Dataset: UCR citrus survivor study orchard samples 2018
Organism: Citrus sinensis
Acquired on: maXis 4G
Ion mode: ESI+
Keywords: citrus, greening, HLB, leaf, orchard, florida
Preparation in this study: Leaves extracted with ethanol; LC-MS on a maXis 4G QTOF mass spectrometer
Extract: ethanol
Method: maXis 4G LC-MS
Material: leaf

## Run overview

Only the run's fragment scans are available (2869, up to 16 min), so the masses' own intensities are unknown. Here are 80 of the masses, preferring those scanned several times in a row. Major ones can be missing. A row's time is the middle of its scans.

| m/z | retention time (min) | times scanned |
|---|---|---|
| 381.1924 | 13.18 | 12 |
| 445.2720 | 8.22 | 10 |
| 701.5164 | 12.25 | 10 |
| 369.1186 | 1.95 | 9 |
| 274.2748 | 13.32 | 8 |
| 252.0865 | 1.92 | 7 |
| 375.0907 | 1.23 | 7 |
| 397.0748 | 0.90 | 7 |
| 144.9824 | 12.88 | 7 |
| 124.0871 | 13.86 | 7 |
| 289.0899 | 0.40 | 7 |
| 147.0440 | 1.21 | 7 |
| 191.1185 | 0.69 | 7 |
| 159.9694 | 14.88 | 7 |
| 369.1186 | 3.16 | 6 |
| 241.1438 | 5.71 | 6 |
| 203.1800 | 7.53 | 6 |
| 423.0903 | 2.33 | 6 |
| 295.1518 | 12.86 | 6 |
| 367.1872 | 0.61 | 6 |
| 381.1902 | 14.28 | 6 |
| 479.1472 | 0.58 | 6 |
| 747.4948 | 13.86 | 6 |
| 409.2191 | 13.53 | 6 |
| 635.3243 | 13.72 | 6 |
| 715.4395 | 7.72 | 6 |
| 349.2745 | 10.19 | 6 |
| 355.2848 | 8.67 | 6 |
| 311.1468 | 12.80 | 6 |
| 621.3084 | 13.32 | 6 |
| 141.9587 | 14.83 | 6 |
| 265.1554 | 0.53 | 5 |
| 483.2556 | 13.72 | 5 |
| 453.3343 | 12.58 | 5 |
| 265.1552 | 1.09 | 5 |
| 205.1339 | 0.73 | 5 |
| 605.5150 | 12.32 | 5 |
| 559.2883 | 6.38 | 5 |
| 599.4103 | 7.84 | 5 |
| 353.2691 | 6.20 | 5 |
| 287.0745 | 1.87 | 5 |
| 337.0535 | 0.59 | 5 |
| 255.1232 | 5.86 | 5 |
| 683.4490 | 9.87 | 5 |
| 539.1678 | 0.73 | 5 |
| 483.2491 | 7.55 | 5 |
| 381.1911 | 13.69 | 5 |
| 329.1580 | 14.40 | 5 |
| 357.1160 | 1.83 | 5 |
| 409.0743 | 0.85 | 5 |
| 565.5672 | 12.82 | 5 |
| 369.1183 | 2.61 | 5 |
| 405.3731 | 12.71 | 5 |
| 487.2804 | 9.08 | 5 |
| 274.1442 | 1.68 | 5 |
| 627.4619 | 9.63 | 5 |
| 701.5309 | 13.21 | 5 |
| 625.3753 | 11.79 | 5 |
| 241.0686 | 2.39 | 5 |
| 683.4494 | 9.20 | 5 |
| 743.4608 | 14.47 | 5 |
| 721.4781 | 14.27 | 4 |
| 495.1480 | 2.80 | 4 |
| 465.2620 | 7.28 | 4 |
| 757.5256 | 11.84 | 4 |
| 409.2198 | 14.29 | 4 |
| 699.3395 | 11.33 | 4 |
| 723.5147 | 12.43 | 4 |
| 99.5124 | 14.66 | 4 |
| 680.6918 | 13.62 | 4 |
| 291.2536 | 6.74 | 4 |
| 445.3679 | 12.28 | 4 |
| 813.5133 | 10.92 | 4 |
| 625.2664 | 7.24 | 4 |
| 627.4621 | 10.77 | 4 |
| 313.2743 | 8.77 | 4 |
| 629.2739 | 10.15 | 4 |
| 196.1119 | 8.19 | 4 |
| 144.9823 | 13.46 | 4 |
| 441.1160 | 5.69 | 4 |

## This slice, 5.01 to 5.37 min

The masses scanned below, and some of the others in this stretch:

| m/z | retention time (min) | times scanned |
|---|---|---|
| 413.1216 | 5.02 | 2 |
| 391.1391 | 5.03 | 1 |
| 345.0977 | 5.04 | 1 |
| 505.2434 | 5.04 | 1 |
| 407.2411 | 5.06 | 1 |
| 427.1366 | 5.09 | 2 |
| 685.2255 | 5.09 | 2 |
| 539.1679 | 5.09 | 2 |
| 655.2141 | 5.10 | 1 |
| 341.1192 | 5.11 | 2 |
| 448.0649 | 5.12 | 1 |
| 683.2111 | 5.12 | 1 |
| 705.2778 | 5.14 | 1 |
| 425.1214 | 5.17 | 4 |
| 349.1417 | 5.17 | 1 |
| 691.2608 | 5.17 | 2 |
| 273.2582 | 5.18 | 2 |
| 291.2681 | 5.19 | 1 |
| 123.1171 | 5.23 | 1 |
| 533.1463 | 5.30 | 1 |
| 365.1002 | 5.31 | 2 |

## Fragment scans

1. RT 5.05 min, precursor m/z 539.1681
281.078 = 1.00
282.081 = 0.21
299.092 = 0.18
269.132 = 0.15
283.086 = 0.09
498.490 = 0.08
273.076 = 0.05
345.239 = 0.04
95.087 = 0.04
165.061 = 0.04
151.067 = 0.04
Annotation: Composition C30H28NaO8+; not identified further.
Assigned peaks: m/z 299.092 C17H15O5+; m/z 281.078 C15H14NaO4+; m/z 273.076 C15H13O5+; m/z 269.132 C21H17+

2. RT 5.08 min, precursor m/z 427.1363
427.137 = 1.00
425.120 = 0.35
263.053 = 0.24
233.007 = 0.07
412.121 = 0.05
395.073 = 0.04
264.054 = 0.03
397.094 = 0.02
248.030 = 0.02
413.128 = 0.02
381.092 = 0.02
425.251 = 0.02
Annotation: Ion C21H24NaO8+, likely [M+Na]+ of C21H24O8; structure open.

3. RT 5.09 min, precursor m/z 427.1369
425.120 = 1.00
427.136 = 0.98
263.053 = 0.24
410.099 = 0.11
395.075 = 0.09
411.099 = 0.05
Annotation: Ion C21H24NaO8+, likely [M+Na]+ of C21H24O8; structure open.

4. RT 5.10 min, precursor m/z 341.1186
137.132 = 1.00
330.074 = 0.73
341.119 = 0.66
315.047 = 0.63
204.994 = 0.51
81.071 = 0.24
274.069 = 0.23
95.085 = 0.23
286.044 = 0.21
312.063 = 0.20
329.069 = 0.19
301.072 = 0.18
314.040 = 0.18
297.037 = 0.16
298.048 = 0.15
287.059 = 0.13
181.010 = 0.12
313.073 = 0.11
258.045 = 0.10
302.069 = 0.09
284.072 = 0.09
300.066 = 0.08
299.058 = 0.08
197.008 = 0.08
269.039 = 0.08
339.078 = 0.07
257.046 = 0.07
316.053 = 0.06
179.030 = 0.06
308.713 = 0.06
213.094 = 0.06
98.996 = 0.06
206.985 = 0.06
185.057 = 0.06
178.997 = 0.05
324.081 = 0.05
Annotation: Best ion formula, uncertain: C17H23Cl2N2O+. Some main peaks are unassigned, so the spectrum may be mixed.

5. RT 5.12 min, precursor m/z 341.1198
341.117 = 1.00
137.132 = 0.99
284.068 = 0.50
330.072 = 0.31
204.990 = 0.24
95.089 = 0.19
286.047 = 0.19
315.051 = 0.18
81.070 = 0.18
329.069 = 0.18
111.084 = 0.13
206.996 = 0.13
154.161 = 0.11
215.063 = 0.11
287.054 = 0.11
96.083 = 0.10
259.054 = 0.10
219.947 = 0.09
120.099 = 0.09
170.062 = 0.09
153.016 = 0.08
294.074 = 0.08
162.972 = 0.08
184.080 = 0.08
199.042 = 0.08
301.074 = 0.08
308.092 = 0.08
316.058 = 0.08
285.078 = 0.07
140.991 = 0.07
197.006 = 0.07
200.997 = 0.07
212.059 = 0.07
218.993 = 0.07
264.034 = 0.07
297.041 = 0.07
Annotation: Fragments with one fitting formula: 81.070 C6H9+. Formula: undetermined. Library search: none.

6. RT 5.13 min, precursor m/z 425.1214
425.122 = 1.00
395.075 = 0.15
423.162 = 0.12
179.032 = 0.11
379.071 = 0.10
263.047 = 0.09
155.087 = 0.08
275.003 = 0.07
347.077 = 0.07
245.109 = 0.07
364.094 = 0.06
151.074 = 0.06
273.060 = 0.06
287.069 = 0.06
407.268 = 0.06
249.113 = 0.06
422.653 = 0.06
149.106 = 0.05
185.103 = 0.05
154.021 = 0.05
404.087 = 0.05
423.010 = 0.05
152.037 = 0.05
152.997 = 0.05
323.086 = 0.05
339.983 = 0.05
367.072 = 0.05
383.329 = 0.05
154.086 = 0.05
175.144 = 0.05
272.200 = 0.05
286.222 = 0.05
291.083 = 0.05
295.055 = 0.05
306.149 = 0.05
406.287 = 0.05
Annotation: Best ion formula, uncertain: C21H22NaO8+. A better scan would help confirm this.

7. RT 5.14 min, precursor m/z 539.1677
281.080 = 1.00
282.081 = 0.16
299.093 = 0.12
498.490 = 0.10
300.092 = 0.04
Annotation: Composition C30H28NaO8+; not identified further. A better scan would help confirm this.

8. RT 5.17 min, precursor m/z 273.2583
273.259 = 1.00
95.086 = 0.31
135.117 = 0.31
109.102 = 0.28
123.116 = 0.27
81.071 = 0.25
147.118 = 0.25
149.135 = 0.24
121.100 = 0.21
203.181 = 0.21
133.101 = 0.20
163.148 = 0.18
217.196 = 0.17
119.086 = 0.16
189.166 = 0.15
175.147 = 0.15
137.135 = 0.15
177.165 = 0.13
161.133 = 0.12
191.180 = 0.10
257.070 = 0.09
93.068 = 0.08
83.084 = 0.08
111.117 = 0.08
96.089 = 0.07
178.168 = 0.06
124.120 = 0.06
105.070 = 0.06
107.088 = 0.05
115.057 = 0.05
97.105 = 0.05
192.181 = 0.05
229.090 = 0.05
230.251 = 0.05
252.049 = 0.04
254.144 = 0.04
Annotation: Composition C20H33+; not identified further.
Assigned peaks: m/z 273.259 C20H33+ precursor; m/z 217.196 C16H25+ (C4H8 lost); m/z 191.180 C14H23+ (C6H10 lost); m/z 177.165 C13H21+ (C7H12 lost); m/z 163.148 C12H19+; m/z 161.133 C12H17+; m/z 147.118 C11H15+; m/z 135.117 C10H15+; m/z 133.101 C10H13+; m/z 123.116 C9H15+; m/z 119.086 C9H11+; m/z 111.117 C8H15+; m/z 105.070 C8H9+; m/z 95.086 C7H11+; m/z 81.071 C6H9+

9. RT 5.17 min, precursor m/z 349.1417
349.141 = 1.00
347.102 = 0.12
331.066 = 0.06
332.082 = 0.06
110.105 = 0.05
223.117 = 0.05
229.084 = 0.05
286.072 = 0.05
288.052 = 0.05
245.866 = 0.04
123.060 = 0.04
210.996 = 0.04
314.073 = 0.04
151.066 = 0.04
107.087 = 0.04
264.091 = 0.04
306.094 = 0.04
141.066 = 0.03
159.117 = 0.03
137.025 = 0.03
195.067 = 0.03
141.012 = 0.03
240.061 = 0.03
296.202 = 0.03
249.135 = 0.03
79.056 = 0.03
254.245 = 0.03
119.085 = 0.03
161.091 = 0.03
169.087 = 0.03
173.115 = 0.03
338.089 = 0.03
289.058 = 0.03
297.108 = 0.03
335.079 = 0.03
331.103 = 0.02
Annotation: Fragments with one fitting formula: 159.117 C12H15+, 141.066 C6H9N2O2+. Formula: undetermined. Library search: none.

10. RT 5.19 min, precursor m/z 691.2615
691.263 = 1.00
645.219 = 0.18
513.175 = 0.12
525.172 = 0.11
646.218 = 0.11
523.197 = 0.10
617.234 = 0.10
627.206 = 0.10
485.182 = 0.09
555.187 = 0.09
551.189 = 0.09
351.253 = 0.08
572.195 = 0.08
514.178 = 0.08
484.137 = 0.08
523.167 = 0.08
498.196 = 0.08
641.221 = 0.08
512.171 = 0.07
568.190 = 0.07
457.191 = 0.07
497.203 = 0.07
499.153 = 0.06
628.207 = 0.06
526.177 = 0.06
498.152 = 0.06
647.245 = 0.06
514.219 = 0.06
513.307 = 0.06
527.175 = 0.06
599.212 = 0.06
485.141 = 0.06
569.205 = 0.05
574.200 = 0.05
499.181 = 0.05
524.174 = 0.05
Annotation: Level 4: C34H33F3N8O5 | [M+H]+.
Assigned peaks: m/z 691.263 C34H34F3N8O5+ precursor; m/z 647.245 C33H32F3N7O4+•; m/z 646.218 C33H29F3N6O5+•; m/z 645.219 C32H28F3N8O4+ (C2H6O lost); m/z 641.221 C33H28F3N8O3+; m/z 627.206 C32H26F3N8O3+; m/z 617.234 C32H31F2N6O5+ (C2H3FN2 lost); m/z 526.177 C30H25FN3O5+; m/z 485.141 C27H19F2N4O3+

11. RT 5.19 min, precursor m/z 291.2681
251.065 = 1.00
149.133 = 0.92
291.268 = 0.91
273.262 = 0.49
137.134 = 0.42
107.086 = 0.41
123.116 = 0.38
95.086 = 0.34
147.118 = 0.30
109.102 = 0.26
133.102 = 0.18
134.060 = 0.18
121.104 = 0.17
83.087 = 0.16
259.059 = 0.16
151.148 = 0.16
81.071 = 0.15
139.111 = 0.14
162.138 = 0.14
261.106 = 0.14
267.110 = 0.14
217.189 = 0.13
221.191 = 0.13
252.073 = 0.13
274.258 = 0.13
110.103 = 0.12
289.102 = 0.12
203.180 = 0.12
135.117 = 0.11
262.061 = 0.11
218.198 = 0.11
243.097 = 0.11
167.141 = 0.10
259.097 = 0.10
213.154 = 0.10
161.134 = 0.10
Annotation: Composition C20H35O+; not identified further.

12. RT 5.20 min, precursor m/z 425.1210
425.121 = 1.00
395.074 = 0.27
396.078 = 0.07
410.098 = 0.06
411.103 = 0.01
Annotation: Likely Nobiletin, COc1ccc(-c2cc(=O)c3c(OC)c(OC)c(OC)c(OC)c3o2)cc1OC (C21H22O8, [M+Na]+). Class: Flavonoids.
Possible structures for C21H22O8 [M+Na]+ (probability): Nobiletin, COc1ccc(-c2cc(=O)c3c(OC)c(OC)c(OC)c(OC)c3o2)cc1OC: 72%; not listed: 28%
Assigned peaks: m/z 425.121 C21H22NaO8+ precursor; m/z 410.098 C20H19NaO8+•; m/z 395.074 C19H16NaO8+ (C2H6 lost)

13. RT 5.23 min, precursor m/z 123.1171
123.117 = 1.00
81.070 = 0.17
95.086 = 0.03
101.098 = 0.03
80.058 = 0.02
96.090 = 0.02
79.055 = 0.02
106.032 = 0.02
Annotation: Composition C9H15+; not identified further.
Assigned peaks: m/z 123.117 C9H15+ precursor; m/z 95.086 C7H11+ (C2H4 lost); m/z 81.070 C6H9+ (C3H6 lost); m/z 79.055 C6H7+ (C3H8 lost)

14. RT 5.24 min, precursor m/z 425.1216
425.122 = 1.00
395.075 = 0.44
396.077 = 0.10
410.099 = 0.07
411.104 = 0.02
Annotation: Likely Nobiletin, COc1ccc(-c2cc(=O)c3c(OC)c(OC)c(OC)c(OC)c3o2)cc1OC (C21H22O8, [M+Na]+). Class: Flavonoids.
Possible structures for C21H22O8 [M+Na]+ (probability): Nobiletin, COc1ccc(-c2cc(=O)c3c(OC)c(OC)c(OC)c(OC)c3o2)cc1OC: 72%; not listed: 28%
Assigned peaks: m/z 425.122 C21H22NaO8+ precursor; m/z 410.099 C20H19NaO8+•; m/z 395.075 C19H16NaO8+ (C2H6 lost)

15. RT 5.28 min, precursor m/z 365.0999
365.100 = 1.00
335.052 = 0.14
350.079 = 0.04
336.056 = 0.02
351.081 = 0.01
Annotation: [M+Na]+ of C19H18O6; a weak lead is 6-Demethoxytangeretin, COc1ccc(-c2cc(=O)c3c(OC)cc(OC)c(OC)c3o2)cc1 or something close to it.
Assigned peaks: m/z 365.100 C19H18NaO6+ precursor; m/z 335.052 C17H12NaO6+ (C2H6 lost)

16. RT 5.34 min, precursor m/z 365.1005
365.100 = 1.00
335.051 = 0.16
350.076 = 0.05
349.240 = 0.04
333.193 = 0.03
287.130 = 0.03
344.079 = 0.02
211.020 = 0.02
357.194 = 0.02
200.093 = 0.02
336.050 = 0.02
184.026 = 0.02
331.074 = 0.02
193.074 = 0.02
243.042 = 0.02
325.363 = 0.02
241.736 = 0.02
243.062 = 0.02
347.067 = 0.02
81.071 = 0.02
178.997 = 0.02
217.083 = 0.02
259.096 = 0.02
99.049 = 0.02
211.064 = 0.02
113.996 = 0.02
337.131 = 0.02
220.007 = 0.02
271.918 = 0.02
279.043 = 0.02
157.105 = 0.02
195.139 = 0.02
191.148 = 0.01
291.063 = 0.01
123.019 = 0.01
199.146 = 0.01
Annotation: Best ion formula, uncertain: C19H18NaO6+.

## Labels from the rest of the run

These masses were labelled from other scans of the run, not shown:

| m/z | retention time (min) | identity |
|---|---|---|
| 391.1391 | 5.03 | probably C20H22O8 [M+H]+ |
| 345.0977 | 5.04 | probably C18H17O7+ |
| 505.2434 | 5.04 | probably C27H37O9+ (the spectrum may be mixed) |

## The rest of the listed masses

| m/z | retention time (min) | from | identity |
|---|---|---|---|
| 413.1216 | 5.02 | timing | probably [M+Na]+ of the molecule that gives 391.1391 (C20H22O8) |
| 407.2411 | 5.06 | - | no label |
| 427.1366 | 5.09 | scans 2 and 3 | probably C21H24O8 [M+Na]+ |
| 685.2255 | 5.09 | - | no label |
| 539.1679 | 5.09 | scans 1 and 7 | C30H28NaO8+ |
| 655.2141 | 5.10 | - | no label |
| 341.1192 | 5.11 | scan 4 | tentatively C17H23Cl2N2O+ (the spectrum may be mixed) |
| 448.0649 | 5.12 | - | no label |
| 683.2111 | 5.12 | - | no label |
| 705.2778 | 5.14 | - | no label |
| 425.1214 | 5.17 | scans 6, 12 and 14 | likely Nobiletin, C21H22O8 [M+Na]+ |
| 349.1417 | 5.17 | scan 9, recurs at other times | no label (perhaps background, or a peak's tail) |
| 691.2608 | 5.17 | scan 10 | probably C34H33F3N8O5 [M+H]+ |
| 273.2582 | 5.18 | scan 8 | C20H33+ |
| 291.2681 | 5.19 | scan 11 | probably C20H35O+ |
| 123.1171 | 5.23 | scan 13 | C9H15+ |
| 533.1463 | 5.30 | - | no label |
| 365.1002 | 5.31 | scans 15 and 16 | tentatively 6-Demethoxytangeretin or an isomer, C19H18O6 [M+Na]+ |

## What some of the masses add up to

- At 5.03 min, 2 masses probably come from one molecule, C20H22O8: 391.1391 [M+H]+ and 413.1216 [M+Na]+.